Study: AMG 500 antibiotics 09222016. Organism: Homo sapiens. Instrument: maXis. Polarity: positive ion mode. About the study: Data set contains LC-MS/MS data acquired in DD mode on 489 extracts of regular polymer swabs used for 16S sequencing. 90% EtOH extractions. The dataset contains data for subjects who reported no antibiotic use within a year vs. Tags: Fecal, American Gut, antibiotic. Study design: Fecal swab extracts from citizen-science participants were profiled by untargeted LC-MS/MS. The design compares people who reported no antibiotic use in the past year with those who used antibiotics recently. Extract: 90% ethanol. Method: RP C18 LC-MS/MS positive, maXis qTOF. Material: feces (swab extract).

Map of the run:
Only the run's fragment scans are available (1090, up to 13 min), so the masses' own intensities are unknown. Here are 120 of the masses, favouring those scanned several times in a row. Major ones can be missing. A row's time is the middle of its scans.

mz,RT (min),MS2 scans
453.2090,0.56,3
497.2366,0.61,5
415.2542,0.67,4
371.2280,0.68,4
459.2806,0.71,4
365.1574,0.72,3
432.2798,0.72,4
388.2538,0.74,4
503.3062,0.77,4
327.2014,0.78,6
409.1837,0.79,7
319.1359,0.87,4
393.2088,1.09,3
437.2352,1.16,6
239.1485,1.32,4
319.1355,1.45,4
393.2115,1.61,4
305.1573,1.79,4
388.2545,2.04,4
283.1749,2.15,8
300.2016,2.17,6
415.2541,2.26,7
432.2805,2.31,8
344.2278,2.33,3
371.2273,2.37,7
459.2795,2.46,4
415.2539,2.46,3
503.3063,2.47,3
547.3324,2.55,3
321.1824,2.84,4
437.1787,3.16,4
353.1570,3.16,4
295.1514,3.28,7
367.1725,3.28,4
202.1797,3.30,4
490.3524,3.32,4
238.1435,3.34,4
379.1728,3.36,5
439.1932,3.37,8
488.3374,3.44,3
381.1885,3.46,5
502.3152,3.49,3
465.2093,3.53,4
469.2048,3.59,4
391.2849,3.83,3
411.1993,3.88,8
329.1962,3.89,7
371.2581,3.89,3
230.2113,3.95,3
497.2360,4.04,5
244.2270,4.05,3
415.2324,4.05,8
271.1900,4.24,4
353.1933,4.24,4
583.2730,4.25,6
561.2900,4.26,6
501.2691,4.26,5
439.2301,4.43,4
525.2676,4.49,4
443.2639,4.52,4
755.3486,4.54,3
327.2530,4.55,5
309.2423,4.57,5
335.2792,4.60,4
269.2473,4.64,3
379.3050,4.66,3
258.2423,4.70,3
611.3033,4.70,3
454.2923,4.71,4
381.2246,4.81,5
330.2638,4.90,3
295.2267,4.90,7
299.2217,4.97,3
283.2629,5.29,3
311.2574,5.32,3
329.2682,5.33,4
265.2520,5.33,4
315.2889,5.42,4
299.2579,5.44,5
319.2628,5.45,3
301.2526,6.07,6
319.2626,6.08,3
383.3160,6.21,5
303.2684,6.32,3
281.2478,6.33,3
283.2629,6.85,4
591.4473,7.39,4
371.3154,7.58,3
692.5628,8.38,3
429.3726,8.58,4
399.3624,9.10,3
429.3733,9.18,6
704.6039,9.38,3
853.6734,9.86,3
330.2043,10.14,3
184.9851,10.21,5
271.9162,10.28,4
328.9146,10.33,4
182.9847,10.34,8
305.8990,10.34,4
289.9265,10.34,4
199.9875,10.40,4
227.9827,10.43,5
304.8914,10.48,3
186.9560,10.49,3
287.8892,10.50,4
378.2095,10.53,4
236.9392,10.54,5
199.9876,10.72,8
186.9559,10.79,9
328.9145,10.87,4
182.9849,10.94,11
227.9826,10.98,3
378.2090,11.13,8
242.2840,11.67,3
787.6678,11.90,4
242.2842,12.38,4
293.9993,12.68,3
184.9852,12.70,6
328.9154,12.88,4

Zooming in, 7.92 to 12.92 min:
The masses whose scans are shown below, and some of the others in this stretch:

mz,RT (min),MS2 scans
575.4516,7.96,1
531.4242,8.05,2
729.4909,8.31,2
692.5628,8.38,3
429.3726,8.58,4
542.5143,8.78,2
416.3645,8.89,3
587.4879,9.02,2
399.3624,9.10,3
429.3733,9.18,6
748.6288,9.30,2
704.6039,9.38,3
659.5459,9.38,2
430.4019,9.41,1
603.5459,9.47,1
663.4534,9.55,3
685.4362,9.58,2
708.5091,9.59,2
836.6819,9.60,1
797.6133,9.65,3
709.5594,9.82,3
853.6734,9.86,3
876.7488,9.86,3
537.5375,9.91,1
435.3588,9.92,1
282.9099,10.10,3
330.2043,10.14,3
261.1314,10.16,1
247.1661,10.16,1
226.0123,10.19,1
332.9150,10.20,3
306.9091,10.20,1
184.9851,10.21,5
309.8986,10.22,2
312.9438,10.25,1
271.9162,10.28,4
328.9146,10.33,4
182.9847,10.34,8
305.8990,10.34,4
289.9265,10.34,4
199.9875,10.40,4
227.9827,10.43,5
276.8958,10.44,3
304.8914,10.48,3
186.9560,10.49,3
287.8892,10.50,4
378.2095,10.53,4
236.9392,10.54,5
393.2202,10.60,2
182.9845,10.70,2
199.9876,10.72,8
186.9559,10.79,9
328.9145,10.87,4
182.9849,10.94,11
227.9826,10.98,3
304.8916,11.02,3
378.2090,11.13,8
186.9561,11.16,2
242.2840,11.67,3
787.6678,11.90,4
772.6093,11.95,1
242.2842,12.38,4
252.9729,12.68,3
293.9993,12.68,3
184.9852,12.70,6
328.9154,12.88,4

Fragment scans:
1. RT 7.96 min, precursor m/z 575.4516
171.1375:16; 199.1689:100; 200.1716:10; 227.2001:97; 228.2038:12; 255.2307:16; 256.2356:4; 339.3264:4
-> [M+H]+ of C32H62O8; probably CCCCCCCCCCCC(=O)OCCOCCOCCOCCOCCOC(=O)CCCCCCCCC or a near isomer. Estimated probability 0.71. Likely class: Glycerolipids.
Peak assignments:
- 255.2307 = C16H31O2+
- 227.2001 = C14H27O2+
- 199.1689 = C12H23O2+
- 171.1375 = C10H19O2+

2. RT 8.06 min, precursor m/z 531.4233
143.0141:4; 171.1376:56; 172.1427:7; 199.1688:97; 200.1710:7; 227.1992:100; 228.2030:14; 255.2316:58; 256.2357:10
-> Ion formula probably C30H59O7+. Estimated probability 0.59.
Structure candidates for C30H58O7 [M+H]+, most likely first:
- CCCCCCCCCCCC(=O)OCCOCCOCCOCCOC(=O)CCCCCCCCC: 0.48
- something else: 0.52
Peak assignments:
- 255.2316 = C16H31O2+
- 227.1992 = C14H27O2+
- 199.1688 = C12H23O2+
- 171.1376 = C10H19O2+

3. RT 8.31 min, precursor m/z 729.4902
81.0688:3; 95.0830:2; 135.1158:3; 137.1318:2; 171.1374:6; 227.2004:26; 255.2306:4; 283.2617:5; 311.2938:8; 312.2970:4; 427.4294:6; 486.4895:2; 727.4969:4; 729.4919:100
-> Low-mass fragments fit 171.1374 C10H19O2+, 137.1318 C10H17+, 135.1158 C10H15+, 81.0688 C6H9+. No formula scored well. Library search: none.

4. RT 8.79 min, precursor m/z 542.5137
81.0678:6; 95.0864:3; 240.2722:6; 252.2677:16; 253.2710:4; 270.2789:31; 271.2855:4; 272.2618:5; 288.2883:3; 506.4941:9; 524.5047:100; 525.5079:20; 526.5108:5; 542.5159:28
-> Composition C33H68NO4+; not identified further. This scan alone may not settle the call.

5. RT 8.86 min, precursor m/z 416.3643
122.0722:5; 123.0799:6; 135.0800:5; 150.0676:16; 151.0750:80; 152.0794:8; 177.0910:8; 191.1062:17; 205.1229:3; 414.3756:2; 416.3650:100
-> Low-mass fragments fit 151.0750 C9H11O2+, 135.0800 C9H11O+, 123.0799 C8H11O+. No formula scored well. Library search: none.

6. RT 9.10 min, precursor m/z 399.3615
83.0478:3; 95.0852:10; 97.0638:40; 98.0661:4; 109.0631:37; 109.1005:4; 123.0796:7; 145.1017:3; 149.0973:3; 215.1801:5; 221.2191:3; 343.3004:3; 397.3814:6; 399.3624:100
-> Composition C28H47O+; not identified further. This scan alone may not settle the call. Estimated probability 0.95.
Structure candidates for C28H46O [M+H]+, most likely first:
- CCC(C)CCCC(C)C1CCC2C3CCC4=CC(=O)CCC4(C)C3CCC12C: 0.15
- campest-4-en-3-one, CC(C)C(C)CCC(C)C1CCC2C3CCC4=CC(=O)CCC4(C)C3CCC12C: 0.10
- CC(C)CCCC(C)C1CCC2C3C(C)CC4=CC(=O)CCC4(C)C3CCC12C: 0.05
- CCC(CCCC(C)C)C1CCC2C3CCC4=CC(=O)CCC4(C)C3CCC12C: 0.05
- CCC(CCCC1CCC2C3CCC4=CC(=O)CCC4(C)C3CCC12C)C(C)C: 0.03
- something else: 0.62
Peak assignments:
- 399.3624 = precursor
- 123.0796 = C8H11O+
- 109.1005 = C8H13+
- 97.0638 = C6H9O+
- 95.0852 = C7H11+
- 83.0478 = C5H7O+

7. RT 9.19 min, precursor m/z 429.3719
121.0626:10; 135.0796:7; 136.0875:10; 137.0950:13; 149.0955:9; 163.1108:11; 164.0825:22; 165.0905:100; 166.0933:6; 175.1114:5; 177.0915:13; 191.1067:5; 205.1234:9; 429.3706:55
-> Ion C29H49O2+, likely [M+H]+ of C29H48O2; structure open. Estimated probability 0.72. Likely class: Prenol lipids.
Peak assignments:
- 429.3706 = precursor
- 175.1114 = C12H15O+
- 165.0905 = C10H13O2+
- 164.0825 = C10H12O2+•
- 163.1108 = C11H15O+
- 149.0955 = C10H13O+
- 137.0950 = C9H13O+
- 135.0796 = C9H11O+

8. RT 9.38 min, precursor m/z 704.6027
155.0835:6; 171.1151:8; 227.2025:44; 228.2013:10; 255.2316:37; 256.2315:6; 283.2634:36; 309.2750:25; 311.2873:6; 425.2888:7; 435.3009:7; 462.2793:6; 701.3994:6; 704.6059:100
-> Low-mass fragments fit 171.1151 C13H15+. No formula scored well. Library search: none.

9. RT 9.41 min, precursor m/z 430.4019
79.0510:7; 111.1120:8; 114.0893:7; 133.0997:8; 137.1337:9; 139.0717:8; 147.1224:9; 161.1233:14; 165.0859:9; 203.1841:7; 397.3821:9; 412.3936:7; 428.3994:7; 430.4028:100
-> Ion formula probably C29H52NO+. This scan alone may not settle the call.

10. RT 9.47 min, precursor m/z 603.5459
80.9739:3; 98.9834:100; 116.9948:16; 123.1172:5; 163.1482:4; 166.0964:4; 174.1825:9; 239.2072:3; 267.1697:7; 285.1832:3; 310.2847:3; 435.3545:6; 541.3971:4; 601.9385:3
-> Tentative formulas, best first: C36H76O4P+ 0.42. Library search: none.

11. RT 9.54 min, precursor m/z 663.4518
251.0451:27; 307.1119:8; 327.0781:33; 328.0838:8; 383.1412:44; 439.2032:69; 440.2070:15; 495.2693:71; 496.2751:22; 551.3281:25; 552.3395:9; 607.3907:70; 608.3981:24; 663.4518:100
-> [M+H]+ of C42H63O4P, probably Tris(2,4-di-tert-butylphenyl)phosphate, CC(C)(C)c1ccc(OP(=O)(Oc2ccc(C(C)(C)C)cc2C(C)(C)C)Oc2ccc(C(C)(C)C)cc2C(C)(C)C)c(C(C)(C)C)c1.

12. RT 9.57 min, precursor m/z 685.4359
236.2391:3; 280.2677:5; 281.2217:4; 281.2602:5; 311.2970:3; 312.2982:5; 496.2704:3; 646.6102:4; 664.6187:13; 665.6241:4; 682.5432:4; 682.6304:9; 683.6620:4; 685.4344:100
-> Elutes with scan 11, and together they fit one molecule, C42H63O4P, as [M+H]+ there and [M+Na]+ here. That would make the ion C42H63NaO4P+.

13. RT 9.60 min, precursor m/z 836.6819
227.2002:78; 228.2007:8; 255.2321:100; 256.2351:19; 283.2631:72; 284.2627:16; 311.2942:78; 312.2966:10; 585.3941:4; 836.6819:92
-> Ion formula probably C46H94NO11+. Estimated probability 0.64.
Peak assignments:
- 836.6819 = precursor
- 311.2942 = C20H39O2+
- 283.2631 = C18H35O2+
- 227.2002 = C14H27O2+

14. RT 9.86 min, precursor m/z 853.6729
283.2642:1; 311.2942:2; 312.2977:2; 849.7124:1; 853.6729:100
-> Ion formula probably C48H94NaO10+. This ion alone may not settle the call.

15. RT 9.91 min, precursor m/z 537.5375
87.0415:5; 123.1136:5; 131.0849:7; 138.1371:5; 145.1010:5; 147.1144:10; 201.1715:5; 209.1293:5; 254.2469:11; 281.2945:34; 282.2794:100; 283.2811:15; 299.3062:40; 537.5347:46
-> Composition C34H69N2O2+; not identified further. This scan alone may not settle the call.

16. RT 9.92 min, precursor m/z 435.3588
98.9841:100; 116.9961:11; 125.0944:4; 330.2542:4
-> Tentatively Tris(2-ethylhexyl)phosphate, CCCCC(CC)COP(=O)(OCC(CC)CCCC)OCC(CC)CCCC (C24H51O4P, [M+H]+). Estimated probability 0.61. Likely class: Organic phosphoric acids and derivatives.
Structure candidates for C24H51O4P [M+H]+, most likely first:
- Tris(2-ethylhexyl)phosphate, CCCCC(CC)COP(=O)(OCC(CC)CCCC)OCC(CC)CCCC: 0.61
- didodecyl hydrogen phosphate, CCCCCCCCCCCCOP(=O)(O)OCCCCCCCCCCCC: 0.06
- trioctyl phosphate, CCCCCCCCOP(=O)(OCCCCCCCC)OCCCCCCCC: 0.05
- something else: 0.28
Peak assignments:
- 125.0944 = C8H13O+
- 98.9841 = H4O4P+

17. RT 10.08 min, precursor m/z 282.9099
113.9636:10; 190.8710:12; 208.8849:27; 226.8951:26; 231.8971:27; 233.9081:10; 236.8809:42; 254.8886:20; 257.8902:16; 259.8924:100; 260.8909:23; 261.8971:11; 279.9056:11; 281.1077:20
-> Reads as inorganic or metal-containing ion. Estimated probability 0.65.

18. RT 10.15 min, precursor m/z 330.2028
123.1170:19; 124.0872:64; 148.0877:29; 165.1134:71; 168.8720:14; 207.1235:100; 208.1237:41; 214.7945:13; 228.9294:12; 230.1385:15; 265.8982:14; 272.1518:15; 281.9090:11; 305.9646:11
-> Low-mass fragments fit 123.1170 C9H15+. Tentative formulas, best first: C15H28N3O5+ 0.10. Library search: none.

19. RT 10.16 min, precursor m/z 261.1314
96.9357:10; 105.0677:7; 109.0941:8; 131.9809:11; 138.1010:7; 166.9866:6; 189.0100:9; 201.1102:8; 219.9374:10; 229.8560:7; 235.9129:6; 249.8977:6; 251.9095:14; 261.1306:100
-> Losses from the precursor: C2H4O2 to 201.1102. Low-mass fragments fit 138.1010 C7H12N3+. No formula scored well. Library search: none.

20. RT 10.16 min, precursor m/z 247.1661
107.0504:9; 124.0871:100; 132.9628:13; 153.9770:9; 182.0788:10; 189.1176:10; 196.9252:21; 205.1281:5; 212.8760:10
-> Ion formula probably C12H19N6+. This scan alone may not settle the call. Estimated probability 0.90.
Peak assignments:
- 124.0871 = C6H10N3+

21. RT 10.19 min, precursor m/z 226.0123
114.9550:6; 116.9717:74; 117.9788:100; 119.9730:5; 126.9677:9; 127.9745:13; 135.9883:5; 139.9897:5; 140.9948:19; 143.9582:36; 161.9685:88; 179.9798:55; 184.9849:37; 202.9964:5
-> Reads as inorganic or metal-containing ion. Estimated probability 0.80.

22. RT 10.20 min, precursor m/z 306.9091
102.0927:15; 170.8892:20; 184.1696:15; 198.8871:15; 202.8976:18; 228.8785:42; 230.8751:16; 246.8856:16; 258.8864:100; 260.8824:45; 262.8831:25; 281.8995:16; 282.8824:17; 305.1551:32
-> Ion formula probably C8H7Cl4O4+. Some main peaks are unassigned, so the spectrum may be mixed.

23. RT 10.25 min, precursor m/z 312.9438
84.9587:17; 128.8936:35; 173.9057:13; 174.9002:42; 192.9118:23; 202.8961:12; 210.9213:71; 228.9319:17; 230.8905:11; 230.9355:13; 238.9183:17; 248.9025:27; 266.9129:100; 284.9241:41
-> Reads as inorganic or metal-containing ion. Estimated probability 0.65.

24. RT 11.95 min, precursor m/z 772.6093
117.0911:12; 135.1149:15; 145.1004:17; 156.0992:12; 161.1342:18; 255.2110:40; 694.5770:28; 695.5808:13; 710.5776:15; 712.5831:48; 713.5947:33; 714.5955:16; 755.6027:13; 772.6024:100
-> Losses from the precursor: C2H4O2 to 712.5831. Low-mass fragments fit 145.1004 C11H13+, 117.0911 C6H13O2+. No formula scored well. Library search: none.

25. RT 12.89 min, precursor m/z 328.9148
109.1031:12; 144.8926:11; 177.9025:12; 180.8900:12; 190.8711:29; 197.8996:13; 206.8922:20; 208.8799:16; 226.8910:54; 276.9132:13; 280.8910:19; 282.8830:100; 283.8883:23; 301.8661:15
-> Reads as inorganic or metal-containing ion. Estimated probability 0.65.

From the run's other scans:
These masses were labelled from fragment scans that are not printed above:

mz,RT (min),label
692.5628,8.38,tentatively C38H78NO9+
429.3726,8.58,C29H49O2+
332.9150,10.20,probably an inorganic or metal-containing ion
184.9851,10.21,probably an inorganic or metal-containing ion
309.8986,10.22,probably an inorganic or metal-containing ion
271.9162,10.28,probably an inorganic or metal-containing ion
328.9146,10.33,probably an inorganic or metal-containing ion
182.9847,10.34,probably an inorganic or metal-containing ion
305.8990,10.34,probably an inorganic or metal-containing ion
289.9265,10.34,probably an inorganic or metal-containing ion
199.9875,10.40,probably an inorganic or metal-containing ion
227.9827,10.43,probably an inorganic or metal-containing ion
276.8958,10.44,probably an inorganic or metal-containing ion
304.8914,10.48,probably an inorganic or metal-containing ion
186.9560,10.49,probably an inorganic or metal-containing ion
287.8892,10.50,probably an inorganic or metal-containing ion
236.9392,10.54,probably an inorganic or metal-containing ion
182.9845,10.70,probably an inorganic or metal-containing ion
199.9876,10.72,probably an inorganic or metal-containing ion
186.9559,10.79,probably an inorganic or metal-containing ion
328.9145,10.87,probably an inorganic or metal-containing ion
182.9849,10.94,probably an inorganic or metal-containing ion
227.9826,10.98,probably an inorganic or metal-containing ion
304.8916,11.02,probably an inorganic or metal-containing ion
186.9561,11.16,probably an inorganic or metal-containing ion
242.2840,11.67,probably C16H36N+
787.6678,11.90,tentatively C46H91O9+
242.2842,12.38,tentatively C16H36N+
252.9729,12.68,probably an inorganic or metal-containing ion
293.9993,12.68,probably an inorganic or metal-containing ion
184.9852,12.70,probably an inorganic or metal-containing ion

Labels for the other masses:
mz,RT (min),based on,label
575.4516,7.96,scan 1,"likely CCCCCCCCCCCC(=O)OCCOCCOCCOCCOCCOC(=O)CCCCCCCCC or an isomer, C32H62O8 [M+H]+, usually a lab contaminant"
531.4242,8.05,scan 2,tentatively C30H59O7+
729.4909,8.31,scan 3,unknown
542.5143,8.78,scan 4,probably C33H68NO4+
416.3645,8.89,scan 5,unknown
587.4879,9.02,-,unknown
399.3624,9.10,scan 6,probably C28H47O+
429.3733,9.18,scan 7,probably C29H48O2 [M+H]+
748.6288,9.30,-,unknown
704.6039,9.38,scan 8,unknown
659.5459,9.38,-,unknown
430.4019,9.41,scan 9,tentatively C29H52NO+
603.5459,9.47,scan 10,unknown
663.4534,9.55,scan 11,"likely Tris(2,4-di-tert-butylphenyl)phosphate, C42H63O4P [M+H]+, usually a lab contaminant"
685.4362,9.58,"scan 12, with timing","probably [M+Na]+ of the molecule that gives 663.4534 (likely Tris(2,4-di-tert-butylphenyl)phosphate), usually a lab contaminant"
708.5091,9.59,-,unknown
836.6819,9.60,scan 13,tentatively C46H94NO11+
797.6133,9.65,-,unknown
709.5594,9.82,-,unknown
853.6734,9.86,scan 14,tentatively C48H94NaO10+
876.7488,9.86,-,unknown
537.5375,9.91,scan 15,probably C34H69N2O2+
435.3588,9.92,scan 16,"tentatively Tris(2-ethylhexyl)phosphate, C24H51O4P [M+H]+, usually a lab contaminant"
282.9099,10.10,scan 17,probably an inorganic or metal-containing ion
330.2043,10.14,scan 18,unknown
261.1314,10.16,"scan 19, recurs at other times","unknown (perhaps background, or a peak's tail)"
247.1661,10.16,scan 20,tentatively C12H19N6+
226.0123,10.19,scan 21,probably an inorganic or metal-containing ion
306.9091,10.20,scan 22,tentatively C8H7Cl4O4+ (the spectrum may be mixed)
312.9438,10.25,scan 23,probably an inorganic or metal-containing ion
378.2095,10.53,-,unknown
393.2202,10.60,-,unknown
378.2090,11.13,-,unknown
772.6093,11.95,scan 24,unknown
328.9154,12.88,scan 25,probably an inorganic or metal-containing ion

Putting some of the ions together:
- At 9.55 min, 2 masses probably come from one molecule, likely Tris(2,4-di-tert-butylphenyl)phosphate (C42H63O4P), usually a lab contaminant: 663.4534 [M+H]+ and 685.4362 [M+Na]+.